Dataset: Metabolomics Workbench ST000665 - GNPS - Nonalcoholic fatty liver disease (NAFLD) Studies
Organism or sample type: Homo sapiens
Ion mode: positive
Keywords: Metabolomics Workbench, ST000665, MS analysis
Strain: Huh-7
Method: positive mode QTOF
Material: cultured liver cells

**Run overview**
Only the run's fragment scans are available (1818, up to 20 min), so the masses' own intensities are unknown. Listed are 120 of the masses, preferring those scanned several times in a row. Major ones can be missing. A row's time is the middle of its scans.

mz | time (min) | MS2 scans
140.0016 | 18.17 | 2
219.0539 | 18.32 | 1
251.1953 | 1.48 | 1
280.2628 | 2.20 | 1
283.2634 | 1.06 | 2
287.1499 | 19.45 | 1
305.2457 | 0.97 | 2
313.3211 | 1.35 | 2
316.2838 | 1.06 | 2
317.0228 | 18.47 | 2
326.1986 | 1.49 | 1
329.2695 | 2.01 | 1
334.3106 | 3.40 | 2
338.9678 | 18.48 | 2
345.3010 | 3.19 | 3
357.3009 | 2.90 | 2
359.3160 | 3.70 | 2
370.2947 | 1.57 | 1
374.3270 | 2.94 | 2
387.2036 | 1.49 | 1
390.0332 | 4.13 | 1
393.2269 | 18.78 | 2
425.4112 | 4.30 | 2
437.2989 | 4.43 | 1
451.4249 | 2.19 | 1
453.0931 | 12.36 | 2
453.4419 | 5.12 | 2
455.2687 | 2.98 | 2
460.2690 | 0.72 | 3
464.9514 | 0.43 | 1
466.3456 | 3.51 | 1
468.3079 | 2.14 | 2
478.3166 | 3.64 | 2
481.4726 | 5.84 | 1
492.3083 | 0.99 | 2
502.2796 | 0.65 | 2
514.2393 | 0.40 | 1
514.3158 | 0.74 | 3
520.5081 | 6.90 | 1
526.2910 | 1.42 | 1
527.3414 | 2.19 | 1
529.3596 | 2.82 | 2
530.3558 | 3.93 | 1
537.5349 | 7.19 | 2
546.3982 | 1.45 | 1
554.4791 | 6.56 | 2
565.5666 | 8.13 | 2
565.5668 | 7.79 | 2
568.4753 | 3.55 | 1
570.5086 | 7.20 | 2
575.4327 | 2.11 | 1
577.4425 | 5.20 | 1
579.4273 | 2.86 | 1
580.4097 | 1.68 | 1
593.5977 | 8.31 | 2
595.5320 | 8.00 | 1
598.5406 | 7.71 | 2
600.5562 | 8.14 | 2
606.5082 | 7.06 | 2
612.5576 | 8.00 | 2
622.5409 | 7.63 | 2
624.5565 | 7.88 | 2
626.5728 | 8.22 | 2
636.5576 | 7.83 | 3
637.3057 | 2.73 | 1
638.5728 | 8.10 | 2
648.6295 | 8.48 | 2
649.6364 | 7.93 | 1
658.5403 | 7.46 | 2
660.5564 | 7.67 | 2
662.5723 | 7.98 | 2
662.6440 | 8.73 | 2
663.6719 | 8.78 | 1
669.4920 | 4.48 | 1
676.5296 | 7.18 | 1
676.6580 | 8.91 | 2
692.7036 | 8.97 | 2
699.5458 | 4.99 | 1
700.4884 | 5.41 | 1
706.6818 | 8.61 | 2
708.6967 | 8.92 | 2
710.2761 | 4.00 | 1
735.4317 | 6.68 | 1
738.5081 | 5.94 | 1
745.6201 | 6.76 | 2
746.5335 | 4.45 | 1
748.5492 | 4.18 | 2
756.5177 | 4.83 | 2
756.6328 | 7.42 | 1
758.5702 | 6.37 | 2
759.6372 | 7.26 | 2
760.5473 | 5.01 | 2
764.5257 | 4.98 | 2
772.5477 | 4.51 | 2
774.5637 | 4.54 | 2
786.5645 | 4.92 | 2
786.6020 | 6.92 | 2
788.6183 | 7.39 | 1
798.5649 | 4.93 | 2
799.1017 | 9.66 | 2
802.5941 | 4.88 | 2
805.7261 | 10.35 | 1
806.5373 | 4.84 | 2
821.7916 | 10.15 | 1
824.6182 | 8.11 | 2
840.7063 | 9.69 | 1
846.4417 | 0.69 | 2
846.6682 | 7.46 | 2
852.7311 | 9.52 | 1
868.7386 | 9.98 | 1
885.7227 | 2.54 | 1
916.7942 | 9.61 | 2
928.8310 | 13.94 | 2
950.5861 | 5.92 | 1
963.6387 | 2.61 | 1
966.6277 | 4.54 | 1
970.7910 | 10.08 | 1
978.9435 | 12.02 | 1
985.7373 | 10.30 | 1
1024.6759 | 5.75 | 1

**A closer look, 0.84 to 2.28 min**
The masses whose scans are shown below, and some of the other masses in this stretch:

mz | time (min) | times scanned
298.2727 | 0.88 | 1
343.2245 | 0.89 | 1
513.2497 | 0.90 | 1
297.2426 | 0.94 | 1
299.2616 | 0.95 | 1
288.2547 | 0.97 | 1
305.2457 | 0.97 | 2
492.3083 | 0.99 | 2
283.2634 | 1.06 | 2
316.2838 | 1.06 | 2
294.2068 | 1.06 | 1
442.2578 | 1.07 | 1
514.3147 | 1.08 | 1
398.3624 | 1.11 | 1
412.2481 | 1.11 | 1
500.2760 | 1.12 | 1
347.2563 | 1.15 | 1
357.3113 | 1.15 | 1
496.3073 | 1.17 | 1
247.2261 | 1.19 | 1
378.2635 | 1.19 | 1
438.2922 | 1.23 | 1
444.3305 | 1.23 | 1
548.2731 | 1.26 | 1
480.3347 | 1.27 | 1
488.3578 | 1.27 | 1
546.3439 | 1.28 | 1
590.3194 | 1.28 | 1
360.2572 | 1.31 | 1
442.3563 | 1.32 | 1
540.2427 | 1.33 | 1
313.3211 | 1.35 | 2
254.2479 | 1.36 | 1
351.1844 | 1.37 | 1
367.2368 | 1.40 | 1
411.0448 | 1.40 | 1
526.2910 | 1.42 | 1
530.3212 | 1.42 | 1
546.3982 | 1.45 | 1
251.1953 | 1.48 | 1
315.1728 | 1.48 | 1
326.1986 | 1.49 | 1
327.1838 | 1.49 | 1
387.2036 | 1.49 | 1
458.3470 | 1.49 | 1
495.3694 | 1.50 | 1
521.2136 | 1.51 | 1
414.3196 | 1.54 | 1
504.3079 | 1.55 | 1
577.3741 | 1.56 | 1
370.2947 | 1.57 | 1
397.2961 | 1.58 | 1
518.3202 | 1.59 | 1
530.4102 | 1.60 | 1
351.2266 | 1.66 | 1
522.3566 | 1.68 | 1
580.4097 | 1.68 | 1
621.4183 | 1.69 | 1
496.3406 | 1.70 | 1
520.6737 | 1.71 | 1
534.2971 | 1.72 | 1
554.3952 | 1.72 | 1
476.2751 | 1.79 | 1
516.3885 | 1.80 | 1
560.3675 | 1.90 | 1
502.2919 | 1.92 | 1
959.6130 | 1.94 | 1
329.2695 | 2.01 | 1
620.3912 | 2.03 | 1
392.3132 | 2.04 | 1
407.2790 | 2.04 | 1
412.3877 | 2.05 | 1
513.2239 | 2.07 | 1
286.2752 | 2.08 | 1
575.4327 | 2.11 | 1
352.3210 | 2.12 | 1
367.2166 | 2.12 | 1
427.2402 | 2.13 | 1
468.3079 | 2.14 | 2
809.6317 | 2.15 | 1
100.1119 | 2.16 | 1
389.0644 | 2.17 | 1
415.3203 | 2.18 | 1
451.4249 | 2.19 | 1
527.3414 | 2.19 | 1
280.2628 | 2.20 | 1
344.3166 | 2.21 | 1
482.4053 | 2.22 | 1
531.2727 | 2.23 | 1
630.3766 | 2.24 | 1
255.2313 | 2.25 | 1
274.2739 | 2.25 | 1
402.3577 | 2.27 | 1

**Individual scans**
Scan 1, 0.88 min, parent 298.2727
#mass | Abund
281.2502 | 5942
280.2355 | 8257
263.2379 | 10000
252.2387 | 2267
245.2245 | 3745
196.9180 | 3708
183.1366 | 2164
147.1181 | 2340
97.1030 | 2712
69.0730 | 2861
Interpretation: No formula scored well. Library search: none.

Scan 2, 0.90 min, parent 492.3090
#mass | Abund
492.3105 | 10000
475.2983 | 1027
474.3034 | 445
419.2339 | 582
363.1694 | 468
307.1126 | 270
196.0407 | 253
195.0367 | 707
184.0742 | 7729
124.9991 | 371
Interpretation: Lipid: LPC 16:2 (C24H46NO7P, [M+H]+). The chain is known only by its carbons and double bonds.
Peaks: 492.3105: C24H47NO7P+ precursor; 184.0742: C5H15NO4P+; 124.9991: C2H6O4P+

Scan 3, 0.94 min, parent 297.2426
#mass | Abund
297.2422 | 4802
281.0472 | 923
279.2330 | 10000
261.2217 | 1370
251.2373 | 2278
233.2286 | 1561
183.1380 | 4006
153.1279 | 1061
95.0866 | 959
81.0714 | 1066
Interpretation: Composition C18H33O3+; not identified further.
Peaks: 297.2422: C18H33O3+ precursor; 279.2330: C18H31O2+ loss of H2O; 261.2217: C18H29O+ loss of 2 H2O; 251.2373: C17H31O+ loss of CH2O2; 233.2286: C17H29+ loss of CH2O2 + H2O; 183.1380: C11H19O2+; 153.1279: C10H17O+; 95.0866: C7H11+

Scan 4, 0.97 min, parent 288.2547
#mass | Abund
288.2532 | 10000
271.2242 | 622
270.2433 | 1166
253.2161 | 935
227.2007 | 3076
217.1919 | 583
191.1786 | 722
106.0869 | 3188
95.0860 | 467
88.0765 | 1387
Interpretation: Composition C16H34NO3+; not identified further. Class: Fatty Acyls.
Peaks: 288.2532: C16H34NO3+ precursor; 270.2433: C16H32NO2+ loss of H2O; 253.2161: C16H29O2+ loss of H2O + NH3; 227.2007: C14H27O2+ loss of C2H7NO; 106.0869: C4H12NO2+; 95.0860: C7H11+; 88.0765: C4H10NO+

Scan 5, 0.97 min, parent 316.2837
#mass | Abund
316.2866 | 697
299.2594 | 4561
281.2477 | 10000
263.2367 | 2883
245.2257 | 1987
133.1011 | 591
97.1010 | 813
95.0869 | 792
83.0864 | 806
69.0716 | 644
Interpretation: Likely formula C18H34O3 ([M+NH4]+, ion C18H38NO3+).
Ranked candidates for C18H34O3 [M+NH4]+: 10-Oxooctadecanoic acid, CCCCCCCCC(=O)CCCCCCCCC(=O)O (0.19); FA 18:1+1O, CCCCCCCCC1OC1CCCCCCCC(=O)O (0.13); 9-Oxooctadecanoic acid, CCCCCCCCCC(=O)CCCCCCCC(=O)O (0.10); 8-oxo-octadecanoic acid, CCCCCCCCCCC(=O)CCCCCCC(=O)O (0.03); 12-Oxooctadecanoic acid, CCCCCCC(=O)CCCCCCCCCCC(=O)O (0.03); none of these (0.52)
Peaks: 316.2866: C18H38NO3+ precursor; 299.2594: C18H35O3+ loss of NH3; 281.2477: C18H33O2+ loss of H2O + NH3; 263.2367: C18H31O+ loss of 2 H2O + NH3; 245.2257: C18H29+; 133.1011: C10H13+; 97.1010: C7H13+; 95.0869: C7H11+; 83.0864: C6H11+

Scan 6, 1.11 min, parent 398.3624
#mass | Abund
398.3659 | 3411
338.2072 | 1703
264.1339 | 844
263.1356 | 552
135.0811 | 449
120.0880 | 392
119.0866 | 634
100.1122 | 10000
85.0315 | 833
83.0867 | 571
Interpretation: Composition C24H48NO3+; not identified further.
Peaks: 398.3659: C24H48NO3+ precursor; 135.0811: C9H11O+; 119.0866: C9H11+; 100.1122: C6H14N+; 83.0867: C6H11+

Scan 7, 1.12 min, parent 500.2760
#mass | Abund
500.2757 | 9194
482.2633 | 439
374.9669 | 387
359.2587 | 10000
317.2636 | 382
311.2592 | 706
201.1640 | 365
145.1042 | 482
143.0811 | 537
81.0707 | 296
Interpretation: Lipid: LPE 20:5 (C25H42NO7P, [M+H]+).
Peaks: 500.2757: C25H43NO7P+ precursor; 359.2587: C23H35O3+; 311.2592: C19H35O3+

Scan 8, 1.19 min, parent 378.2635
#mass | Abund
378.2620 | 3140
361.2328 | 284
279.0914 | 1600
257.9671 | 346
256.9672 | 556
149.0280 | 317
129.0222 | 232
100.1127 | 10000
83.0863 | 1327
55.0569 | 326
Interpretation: Likely formula C22H35NO4 ([M+H]+, ion C22H36NO4+). Class: Benzene and substituted derivatives.
Peaks: 378.2620: C22H36NO4+ precursor; 100.1127: C6H14N+; 83.0863: C6H11+

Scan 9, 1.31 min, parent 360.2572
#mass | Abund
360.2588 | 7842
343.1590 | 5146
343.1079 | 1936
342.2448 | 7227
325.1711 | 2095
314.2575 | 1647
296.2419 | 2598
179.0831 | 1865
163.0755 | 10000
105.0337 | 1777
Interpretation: Tentative composition C19H38NO3S+.

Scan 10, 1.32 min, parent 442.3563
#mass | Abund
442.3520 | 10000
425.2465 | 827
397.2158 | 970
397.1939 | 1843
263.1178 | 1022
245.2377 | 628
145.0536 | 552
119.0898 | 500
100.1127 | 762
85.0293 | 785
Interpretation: Low-mass fragments fit 100.1127 C6H14N+, 85.0293 C4H5O2+. No formula scored well. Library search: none.

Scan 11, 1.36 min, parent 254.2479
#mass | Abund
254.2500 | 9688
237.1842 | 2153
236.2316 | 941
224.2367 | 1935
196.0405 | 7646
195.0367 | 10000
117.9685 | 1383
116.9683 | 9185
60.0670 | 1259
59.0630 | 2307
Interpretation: Tentative composition C16H32NO+. Another ion of the same compound would help confirm this. Much of the strong signal is not assigned to this ion.

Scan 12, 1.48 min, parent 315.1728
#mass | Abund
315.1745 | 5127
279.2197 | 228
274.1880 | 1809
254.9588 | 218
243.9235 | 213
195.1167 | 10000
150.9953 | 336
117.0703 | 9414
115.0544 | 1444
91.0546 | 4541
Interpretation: Tentative composition C23H23O+. A better scan would help confirm this.
Peaks: 315.1745: C23H23O+ precursor; 195.1167: C15H15+; 117.0703: C9H9+; 115.0544: C9H7+; 91.0546: C7H7+

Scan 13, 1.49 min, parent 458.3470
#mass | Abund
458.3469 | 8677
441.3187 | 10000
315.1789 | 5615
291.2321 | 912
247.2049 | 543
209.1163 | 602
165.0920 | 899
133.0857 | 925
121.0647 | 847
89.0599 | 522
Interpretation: Low-mass fragments fit 89.0599 C4H9O2+. No formula scored well. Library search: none.

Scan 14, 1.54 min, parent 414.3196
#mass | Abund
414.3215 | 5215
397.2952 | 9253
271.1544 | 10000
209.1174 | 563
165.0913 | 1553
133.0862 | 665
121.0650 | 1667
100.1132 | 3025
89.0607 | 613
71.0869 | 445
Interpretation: Composition C23H44NO5+; not identified further.
Peaks: 414.3215: C23H44NO5+ precursor; 397.2952: C23H41O5+ loss of NH3; 271.1544: C14H23O5+; 209.1174: C12H17O3+; 165.0913: C10H13O2+; 121.0650: C8H9O+; 71.0869: C5H11+

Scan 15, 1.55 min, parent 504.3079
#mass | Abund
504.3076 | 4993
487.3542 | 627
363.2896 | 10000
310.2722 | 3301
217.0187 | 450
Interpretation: Level 3: LPE 20:3 | C25H46NO7P | [M+H]+.
Peaks: 504.3076: C25H47NO7P+ precursor; 363.2896: C23H39O3+

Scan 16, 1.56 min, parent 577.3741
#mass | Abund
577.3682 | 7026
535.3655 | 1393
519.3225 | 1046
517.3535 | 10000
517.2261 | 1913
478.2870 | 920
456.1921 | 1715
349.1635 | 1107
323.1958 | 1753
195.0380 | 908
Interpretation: Losses from the precursor: C2H2O to 535.3655, C2H4O2 to 517.3535. No formula scored well. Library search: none.

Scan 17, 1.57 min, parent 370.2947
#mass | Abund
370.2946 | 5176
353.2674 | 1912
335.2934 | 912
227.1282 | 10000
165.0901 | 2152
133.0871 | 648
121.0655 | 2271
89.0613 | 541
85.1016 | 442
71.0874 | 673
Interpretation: Likely formula C21H36O4 ([M+NH4]+, ion C21H40NO4+).
Ranked candidates for C21H36O4 [M+NH4]+: CCCCCCC(C)(C)c1ccc(OCCOCCOCCO)cc1 (0.43); 2-[2-[2-(4-nonylphenoxy)ethoxy]ethoxy]ethanol, CCCCCCCCCc1ccc(OCCOCCOCCO)cc1 (0.03); none of these (0.54)
Peaks: 370.2946: C21H40NO4+ precursor; 353.2674: C21H37O4+ loss of NH3; 227.1282: C12H19O4+; 121.0655: C8H9O+; 85.1016: C6H13+

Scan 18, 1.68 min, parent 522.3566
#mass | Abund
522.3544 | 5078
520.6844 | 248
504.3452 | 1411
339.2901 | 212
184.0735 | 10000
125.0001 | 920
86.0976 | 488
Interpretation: Composition C26H53NO7P+; not identified further.
Peaks: 522.3544: C26H53NO7P+ precursor; 504.3452: C26H51NO6P+ loss of H2O; 184.0735: C5H15NO4P+; 125.0001: C2H6O4P+; 86.0976: C5H12N+

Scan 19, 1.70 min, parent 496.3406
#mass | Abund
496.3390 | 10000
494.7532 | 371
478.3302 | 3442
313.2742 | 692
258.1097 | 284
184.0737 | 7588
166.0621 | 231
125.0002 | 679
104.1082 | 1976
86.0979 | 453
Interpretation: LPC 16:0, C24H50NO7P, [M+H]+; lysophosphatidylcholine by its class-specific fragments.
Peaks: 496.3390: C24H51NO7P+ precursor; 478.3302: C24H49NO6P+ loss of H2O; 313.2742: C19H37O3+; 184.0737: C5H15NO4P+; 125.0002: C2H6O4P+; 104.1082: C5H14NO+

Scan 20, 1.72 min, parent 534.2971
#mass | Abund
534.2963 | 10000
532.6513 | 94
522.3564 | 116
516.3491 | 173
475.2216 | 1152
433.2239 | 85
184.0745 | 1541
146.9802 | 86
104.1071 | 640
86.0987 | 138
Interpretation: Elutes with scan 19, and together they fit one molecule, C24H50NO7P, as [M+H]+ there and [M+K]+ here. A weak lead: LPC 16:0, C24H50NO7P, [M+K]+. Another ion of the same compound would help confirm this.
Peaks: 534.2963: C24H50KNO7P+ precursor; 475.2216: C21H41KO7P+ loss of C3H9N; 104.1071: C5H14NO+

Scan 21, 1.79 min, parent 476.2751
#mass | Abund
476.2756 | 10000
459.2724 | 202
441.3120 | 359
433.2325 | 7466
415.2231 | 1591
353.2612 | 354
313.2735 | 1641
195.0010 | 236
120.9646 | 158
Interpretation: Lipid LPE 16:0 (C21H44NO7P, [M+Na]+), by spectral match.
Peaks: 476.2756: C21H44NNaO7P+ precursor; 433.2325: C19H39NaO7P+ loss of C2H5N; 415.2231: C19H37NaO6P+ loss of C2H7NO; 313.2735: C19H37O3+

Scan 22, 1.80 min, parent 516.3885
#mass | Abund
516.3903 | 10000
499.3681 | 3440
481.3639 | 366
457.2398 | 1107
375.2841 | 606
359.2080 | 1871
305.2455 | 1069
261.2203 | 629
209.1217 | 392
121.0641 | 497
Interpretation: Tentative composition C28H54NO7+. This spectrum alone may not be enough to confirm it.

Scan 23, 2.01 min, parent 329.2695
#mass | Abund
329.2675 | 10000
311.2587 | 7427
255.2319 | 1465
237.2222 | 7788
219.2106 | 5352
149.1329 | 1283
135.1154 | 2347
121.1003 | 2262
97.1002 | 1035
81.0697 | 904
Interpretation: Likely formula C19H36O4 ([M+H]+, ion C19H37O4+).
Peaks: 329.2675: C19H37O4+ precursor; 311.2587: C19H35O3+ loss of H2O; 255.2319: C16H31O2+ loss of C3H6O2; 237.2222: C16H29O+ loss of C3H8O3; 219.2106: C16H27+; 149.1329: C11H17+; 81.0697: C6H9+

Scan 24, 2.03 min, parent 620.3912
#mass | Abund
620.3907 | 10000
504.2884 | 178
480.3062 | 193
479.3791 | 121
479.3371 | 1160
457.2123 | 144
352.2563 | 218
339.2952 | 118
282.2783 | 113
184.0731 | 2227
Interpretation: Composition C31H59NO9P+; not identified further. Class: Glycerophospholipids.
Peaks: 620.3907: C31H59NO9P+ precursor; 504.2884: C28H43NO5P+; 479.3371: C28H47O6+; 282.2783: C18H36NO+; 184.0731: C5H15NO4P+

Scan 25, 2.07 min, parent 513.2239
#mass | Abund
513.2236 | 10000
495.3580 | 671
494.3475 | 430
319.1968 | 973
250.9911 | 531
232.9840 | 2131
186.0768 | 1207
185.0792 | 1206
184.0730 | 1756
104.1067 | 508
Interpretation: Low-mass fragments fit 104.1067 C5H14NO+. No formula scored well. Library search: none.

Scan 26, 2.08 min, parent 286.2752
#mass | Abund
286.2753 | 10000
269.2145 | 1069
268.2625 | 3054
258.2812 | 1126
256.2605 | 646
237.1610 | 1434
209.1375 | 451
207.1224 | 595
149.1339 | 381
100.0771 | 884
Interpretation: Likely formula C17H35NO2 ([M+H]+, ion C17H36NO2+).
Peaks: 286.2753: C17H36NO2+ precursor; 268.2625: C17H34NO+ loss of H2O; 258.2812: C16H36NO+ loss of CO; 149.1339: C11H17+; 100.0771: C5H10NO+

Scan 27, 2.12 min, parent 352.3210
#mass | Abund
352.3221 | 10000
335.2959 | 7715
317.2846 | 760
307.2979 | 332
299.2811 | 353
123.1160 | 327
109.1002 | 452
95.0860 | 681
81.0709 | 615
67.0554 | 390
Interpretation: Composition C22H42NO2+; not identified further.
Peaks: 352.3221: C22H42NO2+ precursor; 335.2959: C22H39O2+ loss of NH3; 317.2846: C22H37O+ loss of H2O + NH3; 95.0860: C7H11+; 81.0709: C6H9+; 67.0554: C5H7+

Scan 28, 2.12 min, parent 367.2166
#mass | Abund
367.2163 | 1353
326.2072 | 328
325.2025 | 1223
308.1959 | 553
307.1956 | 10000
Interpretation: Losses from the precursor: C2H4O2 to 307.1956. Formula candidates: C23H28FN2O+ 0.11. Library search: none.

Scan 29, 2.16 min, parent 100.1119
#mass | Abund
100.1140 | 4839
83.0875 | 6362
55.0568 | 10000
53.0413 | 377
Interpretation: Tentative composition C6H14N+. A better scan would help confirm this.

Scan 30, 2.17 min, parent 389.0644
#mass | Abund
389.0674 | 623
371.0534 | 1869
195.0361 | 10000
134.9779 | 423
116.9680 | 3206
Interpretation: The ion at 195.0361 would be the monomer if this is a proton-bound dimer. Losses from the precursor: H2O to 371.0534. No formula scored well. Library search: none.

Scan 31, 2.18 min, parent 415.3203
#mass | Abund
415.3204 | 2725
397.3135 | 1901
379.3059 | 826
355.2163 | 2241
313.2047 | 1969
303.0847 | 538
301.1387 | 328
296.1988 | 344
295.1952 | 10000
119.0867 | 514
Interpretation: Tentative composition C27H43O3+. Much of the strong signal is not assigned to this ion.

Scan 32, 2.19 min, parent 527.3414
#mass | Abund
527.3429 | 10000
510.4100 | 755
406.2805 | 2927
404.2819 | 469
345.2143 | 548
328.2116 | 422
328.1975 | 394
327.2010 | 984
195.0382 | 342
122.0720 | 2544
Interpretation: Likely formula C30H47N4O2S ([M]+, ion C30H47N4O2S+). A better scan would help confirm this.
Ranked candidates for C30H47N4O2S [M]+: CCCCCC=CCC=CCCCCCCCC(=O)OCCc1sc[n+](Cc2cnc(C)nc2N)c1C (in silico) (0.08); CCCCCC=CCC=CCCCCCCCC(=O)Nc1nc(C)ncc1C[n+]1csc(CCO)c1C (in silico) (0.04); none of these (0.88)
Peaks: 527.3429: C30H47N4O2S+ precursor; 406.2805: C24H40NO2S+; 404.2819: C27H36N2O+•; 328.2116: C21H30NS+; 328.1975: C20H28N2S+•; 327.2010: C21H29NS+•; 122.0720: C6H8N3+

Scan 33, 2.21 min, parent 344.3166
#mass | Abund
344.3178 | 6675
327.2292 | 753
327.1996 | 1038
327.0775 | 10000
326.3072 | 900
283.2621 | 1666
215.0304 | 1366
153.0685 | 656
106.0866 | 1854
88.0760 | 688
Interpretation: Composition C20H42NO3+; not identified further. Much of the strong signal is not assigned to this ion.

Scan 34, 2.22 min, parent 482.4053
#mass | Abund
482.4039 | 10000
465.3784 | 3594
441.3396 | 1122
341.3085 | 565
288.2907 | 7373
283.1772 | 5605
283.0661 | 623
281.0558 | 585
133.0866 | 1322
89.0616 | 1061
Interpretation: Tentative composition C25H56NO7+. This spectrum alone may not be enough to confirm it.
Peaks: 482.4039: C25H56NO7+ precursor; 465.3784: C25H53O7+ loss of NH3; 288.2907: C17H38NO2+; 283.1772: C12H27O7+

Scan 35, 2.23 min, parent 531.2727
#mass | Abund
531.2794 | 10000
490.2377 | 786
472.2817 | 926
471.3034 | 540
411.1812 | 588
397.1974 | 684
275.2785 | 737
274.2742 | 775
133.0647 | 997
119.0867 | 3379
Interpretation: Tentative composition C33H39O6+. Another ion of the same compound would help confirm this.
Peaks: 531.2794: C33H39O6+ precursor; 490.2377: C30H34O6+•; 411.1812: C24H27O6+; 397.1974: C31H25+; 133.0647: C9H9O+; 119.0867: C9H11+

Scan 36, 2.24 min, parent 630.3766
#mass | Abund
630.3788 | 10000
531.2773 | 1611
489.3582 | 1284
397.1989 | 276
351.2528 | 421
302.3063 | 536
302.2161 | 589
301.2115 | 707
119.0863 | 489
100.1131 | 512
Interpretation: Losses from the precursor: C2H8NO4P to 489.3582. Low-mass fragments fit 119.0863 C9H11+, 100.1131 C6H14N+. No formula scored well. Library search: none.

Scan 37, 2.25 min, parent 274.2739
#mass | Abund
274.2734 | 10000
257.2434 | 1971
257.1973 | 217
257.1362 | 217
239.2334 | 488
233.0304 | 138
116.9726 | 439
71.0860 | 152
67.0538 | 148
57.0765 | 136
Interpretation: Tentative composition C16H36NO2+.

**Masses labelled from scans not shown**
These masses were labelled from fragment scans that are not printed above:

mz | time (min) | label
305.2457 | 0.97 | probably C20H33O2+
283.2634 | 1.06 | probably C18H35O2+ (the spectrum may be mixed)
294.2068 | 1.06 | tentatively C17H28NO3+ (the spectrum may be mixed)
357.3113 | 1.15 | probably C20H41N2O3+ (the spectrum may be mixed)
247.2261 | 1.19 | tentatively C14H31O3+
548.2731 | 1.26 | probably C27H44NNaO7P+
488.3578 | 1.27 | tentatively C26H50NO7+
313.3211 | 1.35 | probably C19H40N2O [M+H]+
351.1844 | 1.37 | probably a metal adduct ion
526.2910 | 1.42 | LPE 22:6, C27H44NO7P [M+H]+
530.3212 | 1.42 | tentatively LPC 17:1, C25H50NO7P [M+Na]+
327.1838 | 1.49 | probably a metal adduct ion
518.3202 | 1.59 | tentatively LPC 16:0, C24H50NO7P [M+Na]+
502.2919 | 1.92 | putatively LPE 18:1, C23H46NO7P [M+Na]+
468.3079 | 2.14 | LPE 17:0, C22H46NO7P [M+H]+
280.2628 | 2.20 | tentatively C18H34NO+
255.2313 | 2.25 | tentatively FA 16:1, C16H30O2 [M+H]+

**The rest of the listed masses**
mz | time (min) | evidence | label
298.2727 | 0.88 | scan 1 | unassigned
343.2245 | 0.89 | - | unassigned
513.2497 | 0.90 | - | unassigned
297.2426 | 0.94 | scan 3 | C18H33O3+
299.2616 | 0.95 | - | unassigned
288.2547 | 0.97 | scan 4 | C16H34NO3+
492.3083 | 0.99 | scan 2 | LPC 16:2, C24H46NO7P [M+H]+
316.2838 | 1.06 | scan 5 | probably C18H34O3 [M+NH4]+
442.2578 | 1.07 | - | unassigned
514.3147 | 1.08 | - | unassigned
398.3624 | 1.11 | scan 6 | C24H48NO3+
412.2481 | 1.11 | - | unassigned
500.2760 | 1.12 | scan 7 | LPE 20:5, C25H42NO7P [M+H]+
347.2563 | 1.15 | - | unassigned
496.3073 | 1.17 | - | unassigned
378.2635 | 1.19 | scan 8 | probably C22H35NO4 [M+H]+
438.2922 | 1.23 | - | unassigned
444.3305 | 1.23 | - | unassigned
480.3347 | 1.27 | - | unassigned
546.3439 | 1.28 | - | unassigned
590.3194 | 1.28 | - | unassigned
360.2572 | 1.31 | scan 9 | tentatively C19H38NO3S+
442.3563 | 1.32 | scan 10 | unassigned
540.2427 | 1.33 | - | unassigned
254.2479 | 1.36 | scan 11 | tentatively C16H32NO+ (the spectrum may be mixed)
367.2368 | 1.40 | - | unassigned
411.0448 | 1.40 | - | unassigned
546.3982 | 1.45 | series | likely a PEG-type polymer or detergent, in a series 44.026 Da apart in neutral mass
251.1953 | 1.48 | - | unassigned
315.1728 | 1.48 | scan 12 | tentatively C23H23O+
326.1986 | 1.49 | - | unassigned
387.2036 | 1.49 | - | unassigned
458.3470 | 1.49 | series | likely a PEG-type polymer or detergent, in a series 44.026 Da apart in neutral mass
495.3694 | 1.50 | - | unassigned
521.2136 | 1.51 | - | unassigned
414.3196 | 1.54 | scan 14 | C23H44NO5+, in a PEG-type series, so probably a contaminant
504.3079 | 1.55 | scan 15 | LPE 20:3, C25H46NO7P [M+H]+
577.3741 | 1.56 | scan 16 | unassigned
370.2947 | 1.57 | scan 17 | probably C21H36O4 [M+NH4]+, in a PEG-type series, so probably a contaminant
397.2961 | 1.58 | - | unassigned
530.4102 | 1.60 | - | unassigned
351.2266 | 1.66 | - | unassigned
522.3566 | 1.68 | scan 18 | C26H53NO7P+
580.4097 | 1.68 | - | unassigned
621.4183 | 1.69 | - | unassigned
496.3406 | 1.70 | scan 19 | LPC 16:0, C24H50NO7P [M+H]+
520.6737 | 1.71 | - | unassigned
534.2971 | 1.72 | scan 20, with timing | probably [M+K]+ of the molecule that gives 496.3406 (LPC 16:0)
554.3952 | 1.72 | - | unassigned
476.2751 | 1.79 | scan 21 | putatively LPE 16:0, C21H44NO7P [M+Na]+
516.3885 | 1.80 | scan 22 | tentatively C28H54NO7+
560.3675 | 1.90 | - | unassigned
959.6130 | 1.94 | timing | probably [2M+H]+ of the molecule that gives 502.2919 (putatively LPE 18:1)
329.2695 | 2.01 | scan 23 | probably C19H36O4 [M+H]+
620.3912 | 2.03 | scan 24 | C31H59NO9P+
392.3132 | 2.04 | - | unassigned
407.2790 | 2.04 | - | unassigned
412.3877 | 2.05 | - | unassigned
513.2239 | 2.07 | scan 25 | unassigned
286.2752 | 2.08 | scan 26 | probably C17H35NO2 [M+H]+
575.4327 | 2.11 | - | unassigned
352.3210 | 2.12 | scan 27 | C22H42NO2+
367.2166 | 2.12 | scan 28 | unassigned
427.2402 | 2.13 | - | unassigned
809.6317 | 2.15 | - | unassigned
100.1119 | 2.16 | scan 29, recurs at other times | tentatively C6H14N+ (perhaps background, or a peak's tail)
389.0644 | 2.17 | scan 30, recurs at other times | unassigned (perhaps background, or a peak's tail)
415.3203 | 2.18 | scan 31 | tentatively C27H43O3+ (the spectrum may be mixed)
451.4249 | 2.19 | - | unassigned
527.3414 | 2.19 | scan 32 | probably C30H47N4O2S [M]+
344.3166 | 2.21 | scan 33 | probably C20H42NO3+ (the spectrum may be mixed)
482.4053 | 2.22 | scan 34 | tentatively C25H56NO7+
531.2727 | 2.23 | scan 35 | tentatively C33H39O6+
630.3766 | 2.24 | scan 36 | unassigned
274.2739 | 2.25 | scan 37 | tentatively C16H36NO2+
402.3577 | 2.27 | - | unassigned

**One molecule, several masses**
- At 1.70 min, 2 masses probably come from one molecule, LPC 16:0 (C24H50NO7P): 496.3406 [M+H]+ and 534.2971 [M+K]+.
- At 1.92 min, 2 masses probably come from one molecule, putatively LPE 18:1 (C23H46NO7P): 502.2919 [M+Na]+ and 959.6130 [2M+H]+.